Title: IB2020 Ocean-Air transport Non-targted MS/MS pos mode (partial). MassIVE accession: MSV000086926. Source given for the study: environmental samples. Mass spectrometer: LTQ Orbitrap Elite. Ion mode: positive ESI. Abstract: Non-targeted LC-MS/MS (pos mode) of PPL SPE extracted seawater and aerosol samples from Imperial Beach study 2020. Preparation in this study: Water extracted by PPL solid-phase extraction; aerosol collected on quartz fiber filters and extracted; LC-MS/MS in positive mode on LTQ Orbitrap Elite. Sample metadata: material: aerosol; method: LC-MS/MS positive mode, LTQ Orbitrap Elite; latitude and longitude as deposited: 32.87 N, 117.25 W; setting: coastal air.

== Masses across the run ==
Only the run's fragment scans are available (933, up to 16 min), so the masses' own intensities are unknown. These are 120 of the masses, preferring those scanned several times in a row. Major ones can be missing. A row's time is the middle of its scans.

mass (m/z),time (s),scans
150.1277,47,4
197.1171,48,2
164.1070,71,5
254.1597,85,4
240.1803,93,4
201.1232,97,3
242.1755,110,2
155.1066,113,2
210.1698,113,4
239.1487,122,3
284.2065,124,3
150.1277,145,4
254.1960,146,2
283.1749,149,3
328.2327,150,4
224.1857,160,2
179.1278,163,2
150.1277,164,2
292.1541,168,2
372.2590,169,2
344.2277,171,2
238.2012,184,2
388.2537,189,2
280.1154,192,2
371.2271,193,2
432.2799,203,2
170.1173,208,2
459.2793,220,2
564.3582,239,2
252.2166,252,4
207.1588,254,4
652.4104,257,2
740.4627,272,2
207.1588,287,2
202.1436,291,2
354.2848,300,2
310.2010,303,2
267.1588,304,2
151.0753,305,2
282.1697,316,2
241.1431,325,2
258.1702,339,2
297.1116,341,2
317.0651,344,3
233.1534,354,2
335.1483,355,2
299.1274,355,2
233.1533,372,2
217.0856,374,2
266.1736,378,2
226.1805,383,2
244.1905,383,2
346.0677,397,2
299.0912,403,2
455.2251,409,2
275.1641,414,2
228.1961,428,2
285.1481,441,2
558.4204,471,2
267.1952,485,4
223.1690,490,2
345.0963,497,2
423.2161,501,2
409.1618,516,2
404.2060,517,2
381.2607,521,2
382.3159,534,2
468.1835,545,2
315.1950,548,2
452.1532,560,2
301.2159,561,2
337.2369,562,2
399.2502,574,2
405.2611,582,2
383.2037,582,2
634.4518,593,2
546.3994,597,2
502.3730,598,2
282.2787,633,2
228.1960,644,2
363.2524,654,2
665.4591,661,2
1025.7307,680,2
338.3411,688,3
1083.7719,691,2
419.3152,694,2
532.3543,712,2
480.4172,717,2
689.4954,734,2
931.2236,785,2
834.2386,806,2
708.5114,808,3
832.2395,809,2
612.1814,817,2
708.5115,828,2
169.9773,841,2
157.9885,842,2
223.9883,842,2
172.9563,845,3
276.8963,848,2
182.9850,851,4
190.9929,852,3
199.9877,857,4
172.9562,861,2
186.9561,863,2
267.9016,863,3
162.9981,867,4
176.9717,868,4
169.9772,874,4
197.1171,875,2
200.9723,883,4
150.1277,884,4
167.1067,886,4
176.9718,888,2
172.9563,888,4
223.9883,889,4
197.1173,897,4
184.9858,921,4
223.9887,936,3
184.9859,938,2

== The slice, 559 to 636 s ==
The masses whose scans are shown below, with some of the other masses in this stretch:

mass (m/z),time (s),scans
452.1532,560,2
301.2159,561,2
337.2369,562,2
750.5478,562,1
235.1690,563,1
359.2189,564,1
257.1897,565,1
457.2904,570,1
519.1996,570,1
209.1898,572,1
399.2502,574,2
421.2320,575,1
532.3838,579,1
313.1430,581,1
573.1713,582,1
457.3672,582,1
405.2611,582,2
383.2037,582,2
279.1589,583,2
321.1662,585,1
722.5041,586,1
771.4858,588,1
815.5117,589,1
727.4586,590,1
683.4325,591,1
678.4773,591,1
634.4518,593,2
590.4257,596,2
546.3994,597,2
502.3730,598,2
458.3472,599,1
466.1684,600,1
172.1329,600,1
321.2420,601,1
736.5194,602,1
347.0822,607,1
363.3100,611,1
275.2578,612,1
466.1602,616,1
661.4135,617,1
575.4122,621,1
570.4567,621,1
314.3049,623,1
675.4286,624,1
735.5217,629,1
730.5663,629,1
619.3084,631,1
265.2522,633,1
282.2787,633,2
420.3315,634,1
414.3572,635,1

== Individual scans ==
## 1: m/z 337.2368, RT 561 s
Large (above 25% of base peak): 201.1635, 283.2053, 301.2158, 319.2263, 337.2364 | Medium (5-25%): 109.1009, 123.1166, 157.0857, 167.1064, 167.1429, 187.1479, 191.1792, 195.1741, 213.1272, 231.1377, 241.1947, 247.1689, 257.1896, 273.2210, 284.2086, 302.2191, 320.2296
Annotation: Ion formula C20H33O4+; adduct and structure open. (p = 1.00)

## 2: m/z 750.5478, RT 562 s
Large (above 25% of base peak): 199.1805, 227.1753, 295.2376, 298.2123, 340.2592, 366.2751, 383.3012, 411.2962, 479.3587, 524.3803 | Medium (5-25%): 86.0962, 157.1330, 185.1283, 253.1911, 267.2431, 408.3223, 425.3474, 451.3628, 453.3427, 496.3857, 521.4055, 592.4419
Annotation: C39H72N7O7+; most likely C39H71N7O7 as [M+H]+. No structure assigned. (p = 0.98). Class: Carboxylic acids and derivatives.
Structure candidates for C39H71N7O7 [M+H]+, most likely first: CC(C)CC1NC(=O)C(C)NC(=O)C(CC(C)C)NC(=O)C(CC(C)C)NC(=O)C(CC(C)C)NC(=O)C(CC(C)C)NC(=O)C(CC(C)C)NC1=O (in silico), p=13%; other, p=87%

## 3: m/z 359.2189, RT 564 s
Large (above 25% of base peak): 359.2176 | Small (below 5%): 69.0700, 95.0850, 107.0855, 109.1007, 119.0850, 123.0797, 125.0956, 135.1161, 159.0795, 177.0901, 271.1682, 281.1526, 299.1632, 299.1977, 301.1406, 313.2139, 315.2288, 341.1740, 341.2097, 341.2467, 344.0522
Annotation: Mass differences fit CO2 to 315.2288, CH2O2 to 313.2139, C2H4O2 to 299.1977. C20H32NaO4+; most likely C20H32O4 as [M+Na]+. No structure assigned. (p = 0.74).
Structure candidates for C20H32O4 [M+Na]+, most likely first: PGB1, CCCCCC(O)C=CC1=C(CCCCCCC(=O)O)C(=O)CC1, p=26%; Dihydroflexibilide, CC1=CCCC(C)(O)C2CC(CCC3(C)OC3CC1)C(C)C(=O)O2, p=7%; other, p=67%

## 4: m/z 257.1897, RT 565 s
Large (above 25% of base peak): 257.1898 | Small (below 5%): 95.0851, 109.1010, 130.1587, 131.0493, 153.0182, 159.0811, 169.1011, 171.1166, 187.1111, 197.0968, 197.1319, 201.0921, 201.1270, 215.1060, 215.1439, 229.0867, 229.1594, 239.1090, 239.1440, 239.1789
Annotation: Mass differences fit H2O to 239.1789, C2H4 to 229.1594, C3H6 to 215.1439, C4H8 to 201.1270. Ion formula probably C18H25O+.

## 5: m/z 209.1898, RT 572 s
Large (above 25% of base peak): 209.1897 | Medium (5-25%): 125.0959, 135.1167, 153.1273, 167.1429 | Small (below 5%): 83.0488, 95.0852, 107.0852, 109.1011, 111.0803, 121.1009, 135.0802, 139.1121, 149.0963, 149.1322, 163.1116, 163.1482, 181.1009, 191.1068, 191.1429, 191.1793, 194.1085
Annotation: Ion formula C14H25O+; adduct and structure open. (p = 1.00) Class: Organooxygen compounds.

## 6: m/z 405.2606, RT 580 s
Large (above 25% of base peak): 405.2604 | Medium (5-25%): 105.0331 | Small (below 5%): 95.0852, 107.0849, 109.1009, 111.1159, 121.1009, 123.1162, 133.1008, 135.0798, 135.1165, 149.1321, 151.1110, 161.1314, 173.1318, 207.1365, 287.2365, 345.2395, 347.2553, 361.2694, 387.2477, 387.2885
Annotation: Mass differences fit C2H4O2 to 345.2395. Ion formula probably C22H38NaO5+. (p = 0.80)

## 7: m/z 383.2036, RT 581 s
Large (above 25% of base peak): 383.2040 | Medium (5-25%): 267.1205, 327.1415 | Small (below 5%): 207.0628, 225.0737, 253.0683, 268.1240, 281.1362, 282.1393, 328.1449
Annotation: Mass differences fit C4H8 to 327.1415. [M+Na]+ of C18H32O7, probably Tributyl citrate, CCCCOC(=O)CC(O)(CC(=O)OCCCC)C(=O)OCCCC. (p = 0.86). Class: Carboxylic acids and derivatives.
Structure candidates for C18H32O7 [M+Na]+, most likely first: Tributyl citrate, CCCCOC(=O)CC(O)(CC(=O)OCCCC)C(=O)OCCCC, p=86%; tris(2-methylpropyl) 2-hydroxypropane-1,2,3-tricarboxylate, CC(C)COC(=O)CC(O)(CC(=O)OCC(C)C)C(=O)OCC(C)C, p=6%; other, p=8%

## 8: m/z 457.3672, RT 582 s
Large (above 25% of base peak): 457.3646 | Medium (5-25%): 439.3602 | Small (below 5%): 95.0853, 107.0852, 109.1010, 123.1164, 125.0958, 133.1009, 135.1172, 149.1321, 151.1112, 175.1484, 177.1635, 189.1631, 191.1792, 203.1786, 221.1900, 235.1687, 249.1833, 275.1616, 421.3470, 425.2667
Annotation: Mass differences fit 2 H2O to 421.3470. Ion formula C30H49O3+; adduct and structure open. (p = 1.00)

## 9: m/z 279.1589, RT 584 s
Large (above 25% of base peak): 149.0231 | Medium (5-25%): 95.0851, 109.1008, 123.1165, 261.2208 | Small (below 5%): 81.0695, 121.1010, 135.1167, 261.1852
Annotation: C16H23O4+; most likely C16H22O4 as [M+H]+. No structure assigned. (p = 0.94) Class: Benzene and substituted derivatives.

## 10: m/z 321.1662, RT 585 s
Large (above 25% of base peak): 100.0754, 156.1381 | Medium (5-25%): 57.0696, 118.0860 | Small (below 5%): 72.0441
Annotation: Mass differences fit C8H13NO5 to 118.0860. Low-mass fragments fit 156.1381 C9H18NO+, 118.0860 C5H12NO2+, 100.0754 C5H10NO+, 57.0696 C4H9+. Candidate ion formulas, none certain: C14H29N2O2S2+, score 0.13.

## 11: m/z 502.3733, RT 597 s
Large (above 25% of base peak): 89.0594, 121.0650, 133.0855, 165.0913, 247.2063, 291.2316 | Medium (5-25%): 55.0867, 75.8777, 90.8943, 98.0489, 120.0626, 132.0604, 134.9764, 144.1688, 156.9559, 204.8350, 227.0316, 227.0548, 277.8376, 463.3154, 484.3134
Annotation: Ion formula C27H52NO7+; adduct and structure open. (p = 0.96)

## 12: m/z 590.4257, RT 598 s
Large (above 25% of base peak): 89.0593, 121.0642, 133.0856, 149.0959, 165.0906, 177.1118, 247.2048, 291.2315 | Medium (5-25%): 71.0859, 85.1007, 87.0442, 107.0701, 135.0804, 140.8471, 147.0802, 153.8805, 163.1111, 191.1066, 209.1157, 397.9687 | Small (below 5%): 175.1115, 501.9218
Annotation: Tentatively CCCCCCCCCc1ccc(OCCOCCOCCOCCOCCOCCOCCOCCO)cc1 or a related isomer (C31H56O9, [M+NH4]+). (p = 0.52). Class: Phenol ethers.
Structure candidates for C31H56O9 [M+NH4]+, most likely first: CCCCCCCCCc1ccc(OCCOCCOCCOCCOCCOCCOCCOCCO)cc1, p=30%; CCCCCCC(C)(C)c1ccc(OCCOCCOCCOCCOCCOCCOCCOCCO)cc1, p=20%; other, p=50%

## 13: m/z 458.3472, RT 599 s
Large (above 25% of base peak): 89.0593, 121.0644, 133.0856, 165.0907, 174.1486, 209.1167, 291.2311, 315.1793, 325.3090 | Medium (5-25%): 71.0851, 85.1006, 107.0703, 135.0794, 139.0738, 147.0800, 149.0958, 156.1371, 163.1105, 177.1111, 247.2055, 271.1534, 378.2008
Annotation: Ion formula C25H48NO6+; adduct and structure open. (p = 1.00) Class: Benzene and substituted derivatives.

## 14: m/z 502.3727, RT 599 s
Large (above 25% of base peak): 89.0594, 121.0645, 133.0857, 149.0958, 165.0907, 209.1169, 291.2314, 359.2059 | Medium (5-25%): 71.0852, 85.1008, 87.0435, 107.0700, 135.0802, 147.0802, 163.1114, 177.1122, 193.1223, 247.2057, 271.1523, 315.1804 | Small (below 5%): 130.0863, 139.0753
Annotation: C27H52NO7+; most likely C27H48O7 as [M+NH4]+. No structure assigned. (p = 0.98). Class: Benzene and substituted derivatives.
Structure candidates for C27H48O7 [M+NH4]+, most likely first: CCCCCCC(C)(C)c1ccc(OCCOCCOCCOCCOCCOCCO)cc1, p=21%; CCCCCCCCCc1ccc(OCCOCCOCCOCCOCCOCCO)cc1, p=14%; other, p=65%

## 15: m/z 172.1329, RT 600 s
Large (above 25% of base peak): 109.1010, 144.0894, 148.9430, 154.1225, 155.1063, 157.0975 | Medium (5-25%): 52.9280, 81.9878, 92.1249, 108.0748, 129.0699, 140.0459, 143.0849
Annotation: Ion formula C9H18NO2+; adduct and structure open. Possibly formed in the source. (p = 0.92)

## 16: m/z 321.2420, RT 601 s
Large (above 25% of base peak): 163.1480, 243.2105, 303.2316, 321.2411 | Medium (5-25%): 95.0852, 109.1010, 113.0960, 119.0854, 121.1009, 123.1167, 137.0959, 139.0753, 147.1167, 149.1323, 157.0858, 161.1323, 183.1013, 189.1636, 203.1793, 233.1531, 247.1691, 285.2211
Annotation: C20H33O3+; most likely C20H32O3 as [M+H]+. No structure assigned. (p = 0.93). Class: Prenol lipids.
Structure candidates for C20H32O3 [M+H]+, most likely first: Grindelic acid, CC1=CCC2C(C)(C)CCCC2(C)C12CCC(C)(CC(=O)O)O2, p=39%; other, p=61%

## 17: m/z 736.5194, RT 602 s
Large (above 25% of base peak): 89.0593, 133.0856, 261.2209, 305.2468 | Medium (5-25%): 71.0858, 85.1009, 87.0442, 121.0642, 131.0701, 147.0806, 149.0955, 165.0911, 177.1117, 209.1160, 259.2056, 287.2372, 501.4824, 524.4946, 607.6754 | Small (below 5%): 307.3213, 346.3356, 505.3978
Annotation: C38H74NO12+; most likely C38H70O12 as [M+NH4]+. No structure assigned. (p = 0.80). Class: Phenol ethers.
Structure candidates for C38H70O12 [M+NH4]+, most likely first: CCCCCCCCCCc1ccc(OCCOCCOCCOCCOCCOCCOCCOCCOCCOCCOCCO)cc1 (in silico), p=12%; other, p=88%

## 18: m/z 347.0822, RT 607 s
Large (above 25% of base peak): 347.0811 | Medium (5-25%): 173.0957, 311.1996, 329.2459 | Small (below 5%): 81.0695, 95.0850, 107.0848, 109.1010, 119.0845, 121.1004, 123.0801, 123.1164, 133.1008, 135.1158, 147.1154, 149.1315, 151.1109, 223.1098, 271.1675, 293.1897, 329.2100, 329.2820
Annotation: Low-mass fragments fit 133.1008 C10H13+, 123.1164 C9H15+, 109.1010 C8H13+, 95.0850 C7H11+, 81.0695 C6H9+.

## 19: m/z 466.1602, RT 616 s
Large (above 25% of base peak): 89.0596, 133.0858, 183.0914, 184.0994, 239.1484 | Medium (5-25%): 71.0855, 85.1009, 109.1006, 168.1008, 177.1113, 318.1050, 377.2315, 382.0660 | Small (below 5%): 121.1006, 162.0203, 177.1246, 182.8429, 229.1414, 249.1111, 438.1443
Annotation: Low-mass fragments fit 133.0858 C6H13O3+, 109.1006 C8H13+, 89.0596 C4H9O2+, 85.1009 C6H13+, 71.0855 C5H11+. Commonly read as 133.0858 (polyethylene glycol unit), 89.0596 (polyethylene glycol unit), though other structures fit.

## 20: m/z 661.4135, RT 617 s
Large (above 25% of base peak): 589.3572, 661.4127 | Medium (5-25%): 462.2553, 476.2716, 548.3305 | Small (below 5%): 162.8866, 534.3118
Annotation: C33H58N4NaO8+; most likely C33H58N4O8 as [M+Na]+. No structure assigned. (p = 0.90).
Structure candidates for C33H58N4O8 [M+Na]+, most likely first: CC(C)CC1NC(=O)C(C(C)C)NC(=O)CC(C)COC(=O)C(CC(C)C)N(C)C(=O)C(C(C)C)NC(=O)C(C(C)C)OC1=O, p=14%; Sporidesmolide-I, CC(C)CC1N=C(O)C(C(C)C)N=C(O)C(C(C)C)OC(=O)C(CC(C)C)N(C)C(=O)C(C(C)C)N=C(O)C(C(C)C)OC1=O, p=5%; other, p=81%

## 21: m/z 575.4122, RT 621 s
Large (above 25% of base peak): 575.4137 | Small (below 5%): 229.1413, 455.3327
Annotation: C29H60NaO9+; most likely C29H60O9 as [M+Na]+. No structure assigned. This ion alone may not settle the call. (p = 0.90)

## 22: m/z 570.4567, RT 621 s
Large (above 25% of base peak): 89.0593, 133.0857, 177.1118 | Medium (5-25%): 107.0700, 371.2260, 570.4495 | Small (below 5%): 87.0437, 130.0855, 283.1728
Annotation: Elutes with scan 21, and together they fit one molecule, C29H60O9, as [M+Na]+ there and [M+NH4]+ here. So this ion is probably C29H64NO9+.
Structure candidates for C29H60O9 [M+NH4]+, most likely first: CCCCCCCCCCCC(C)OCCOCCOCCOCCOCCOCCOCCOCCO, p=26%; CCCCCCCCCCCCCOCCOCCOCCOCCOCCOCCOCCOCCO, p=14%; CCCCCCCCCCC(CC)OCCOCCOCCOCCOCCOCCOCCOCCO (in silico), p=4%; CCCCCCC(CCCCCC)OCCOCCOCCOCCOCCOCCOCCOCCO (in silico), p=3%; other, p=53%

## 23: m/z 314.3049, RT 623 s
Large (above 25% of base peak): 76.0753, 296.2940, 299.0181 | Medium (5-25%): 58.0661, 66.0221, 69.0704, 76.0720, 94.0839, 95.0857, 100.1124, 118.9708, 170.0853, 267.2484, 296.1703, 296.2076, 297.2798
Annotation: C19H40NO2+; most likely C19H39NO2 as [M+H]+. No structure assigned. (p = 0.96)

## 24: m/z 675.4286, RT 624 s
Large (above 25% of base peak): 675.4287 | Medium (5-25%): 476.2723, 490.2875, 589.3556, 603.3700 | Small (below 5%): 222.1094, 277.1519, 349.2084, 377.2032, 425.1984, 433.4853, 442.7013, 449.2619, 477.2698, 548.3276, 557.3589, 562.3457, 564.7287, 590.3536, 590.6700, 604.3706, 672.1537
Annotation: C34H60N4NaO8+; most likely C34H60N4O8 as [M+Na]+. No structure assigned. (p = 0.93). Class: Peptidomimetics.
Structure candidates for C34H60N4O8 [M+Na]+, most likely first: CC(C)CC1NC(=O)C(C(C)C)NC(=O)C(C(C)C)OC(=O)C(CC(C)C)N(C)C(=O)C(C(C)C)NC(=O)C(CC(C)C)OC1=O, p=6%; Sporidesmolide II, CCC(C)C1N=C(O)C(C(C)C)OC(=O)C(CC(C)C)N(C)C(=O)C(C(C)C)N=C(O)C(C(C)C)OC(=O)C(CC(C)C)N=C1O, p=5%; CC(C)CC1C(=O)OC(C(C)C)C(=O)NC(C(C)C)C(=O)N(C)C(CC(C)C)C(=O)OC(C(C)C)C(=O)NC(C(C)C)C(=O)N1C (in silico), p=4%; CCC(C)C1C(=O)OC(C(C)C)C(=O)NC(C(C)C)C(=O)N(C)C(CC(C)C)C(=O)OC(C(C)C)C(=O)NC(C(C)C)C(=O)N1C (in silico), p=3%; other, p=82%

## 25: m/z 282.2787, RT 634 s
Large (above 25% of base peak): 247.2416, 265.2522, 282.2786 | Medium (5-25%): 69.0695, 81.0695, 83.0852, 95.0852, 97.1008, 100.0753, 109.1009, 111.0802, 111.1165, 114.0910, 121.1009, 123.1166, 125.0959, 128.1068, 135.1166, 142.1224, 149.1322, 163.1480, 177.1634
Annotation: Mass differences fit NH3 to 265.2522, H2O + NH3 to 247.2416. A weak lead: FA 18:1 amide, C18H35NO, [M+H]+. (p = 0.53)

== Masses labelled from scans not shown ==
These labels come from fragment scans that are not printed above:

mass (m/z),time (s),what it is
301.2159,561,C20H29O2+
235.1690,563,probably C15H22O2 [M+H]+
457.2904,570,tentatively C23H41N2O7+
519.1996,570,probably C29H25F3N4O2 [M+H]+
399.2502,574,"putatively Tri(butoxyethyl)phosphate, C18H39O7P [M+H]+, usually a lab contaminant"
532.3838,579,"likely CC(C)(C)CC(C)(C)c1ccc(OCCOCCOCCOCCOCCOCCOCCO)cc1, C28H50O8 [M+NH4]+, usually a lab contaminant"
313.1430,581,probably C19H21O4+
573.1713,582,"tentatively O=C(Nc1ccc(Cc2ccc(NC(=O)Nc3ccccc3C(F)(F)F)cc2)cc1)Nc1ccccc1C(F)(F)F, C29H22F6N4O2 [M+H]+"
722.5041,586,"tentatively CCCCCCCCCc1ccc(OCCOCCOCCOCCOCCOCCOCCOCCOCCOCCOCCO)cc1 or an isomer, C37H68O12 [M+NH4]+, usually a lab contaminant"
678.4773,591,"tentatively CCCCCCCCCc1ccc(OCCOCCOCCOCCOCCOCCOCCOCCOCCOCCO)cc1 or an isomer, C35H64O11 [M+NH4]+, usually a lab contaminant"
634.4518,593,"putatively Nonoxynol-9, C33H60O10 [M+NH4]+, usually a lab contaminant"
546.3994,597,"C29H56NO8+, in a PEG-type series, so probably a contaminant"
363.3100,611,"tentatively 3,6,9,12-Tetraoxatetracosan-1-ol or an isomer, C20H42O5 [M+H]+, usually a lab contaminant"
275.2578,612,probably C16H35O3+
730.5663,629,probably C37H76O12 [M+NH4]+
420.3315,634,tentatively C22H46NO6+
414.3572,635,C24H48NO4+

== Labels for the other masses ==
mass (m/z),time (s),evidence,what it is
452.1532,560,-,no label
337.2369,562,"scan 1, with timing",probably [M+H]+ of the molecule that gives 359.2189 (C20H32O4)
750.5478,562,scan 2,probably C39H71N7O7 [M+H]+
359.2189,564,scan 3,probably C20H32O4 [M+Na]+
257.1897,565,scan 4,tentatively C18H25O+
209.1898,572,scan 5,C14H25O+
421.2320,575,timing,"probably [M+Na]+ of the molecule that gives 399.2502 (putatively Tri(butoxyethyl)phosphate), usually a lab contaminant"
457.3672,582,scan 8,C30H49O3+
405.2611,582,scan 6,tentatively C22H38NaO5+
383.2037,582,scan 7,"likely Tributyl citrate, C18H32O7 [M+Na]+, usually a lab contaminant"
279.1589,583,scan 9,probably C16H22O4 [M+H]+
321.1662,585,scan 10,no label
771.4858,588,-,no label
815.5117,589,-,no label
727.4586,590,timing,"probably [M+Na]+ of the molecule that gives 722.5041 (C37H68O12), usually a lab contaminant"
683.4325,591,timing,"probably [M+Na]+ of the molecule that gives 678.4773 (C35H64O11), usually a lab contaminant"
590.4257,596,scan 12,"tentatively CCCCCCCCCc1ccc(OCCOCCOCCOCCOCCOCCOCCOCCO)cc1 or an isomer, C31H56O9 [M+NH4]+, usually a lab contaminant"
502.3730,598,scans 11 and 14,"probably C27H48O7 [M+NH4]+, in a PEG-type series, so probably a contaminant"
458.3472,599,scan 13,"C25H48NO6+, in a PEG-type series, so probably a contaminant"
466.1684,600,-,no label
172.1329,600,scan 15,probably C9H18NO2+
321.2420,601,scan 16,probably C20H32O3 [M+H]+
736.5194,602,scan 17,probably C38H70O12 [M+NH4]+
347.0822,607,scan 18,no label
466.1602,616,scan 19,no label
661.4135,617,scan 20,probably C33H58N4O8 [M+Na]+
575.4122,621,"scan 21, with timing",probably [M+Na]+ of the molecule that gives 570.4567 (C29H60O9)
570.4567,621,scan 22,probably C29H60O9 [M+NH4]+
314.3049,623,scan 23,probably C19H39NO2 [M+H]+
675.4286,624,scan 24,probably C34H60N4O8 [M+Na]+
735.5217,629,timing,probably [M+Na]+ of the molecule that gives 730.5663 (C37H76O12)
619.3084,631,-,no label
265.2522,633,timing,"probably [M+H-NH3]+ of the molecule that gives 282.2787 (tentatively FA 18:1 amide), usually a lab contaminant"
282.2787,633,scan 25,"tentatively FA 18:1 amide, C18H35NO [M+H]+, usually a lab contaminant"

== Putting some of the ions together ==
- At 564 s, 2 masses probably come from one molecule, C20H32O4: 359.2189 [M+Na]+ and 337.2369 [M+H]+.
- At 574 s, 2 masses probably come from one molecule, putatively Tri(butoxyethyl)phosphate (C18H39O7P), usually a lab contaminant: 399.2502 [M+H]+ and 421.2320 [M+Na]+.
- At 586 s, 2 masses probably come from one molecule, tentatively CCCCCCCCCc1ccc(OCCOCCOCCOCCOCCOCCOCCOCCOCCOCCOCCO)cc1 or an isomer (C37H68O12), usually a lab contaminant: 722.5041 [M+NH4]+ and 727.4586 [M+Na]+.
- At 591 s, 2 masses probably come from one molecule, tentatively CCCCCCCCCc1ccc(OCCOCCOCCOCCOCCOCCOCCOCCOCCOCCO)cc1 or an isomer (C35H64O11), usually a lab contaminant: 678.4773 [M+NH4]+ and 683.4325 [M+Na]+.
- At 621 s, 2 masses probably come from one molecule, C29H60O9: 570.4567 [M+NH4]+ and 575.4122 [M+Na]+.
- At 629 s, 2 masses probably come from one molecule, C37H76O12: 730.5663 [M+NH4]+ and 735.5217 [M+Na]+.
- At 633 s, 2 masses probably come from one molecule, tentatively FA 18:1 amide (C18H35NO), usually a lab contaminant: 282.2787 [M+H]+ and 265.2522 [M+H-NH3]+.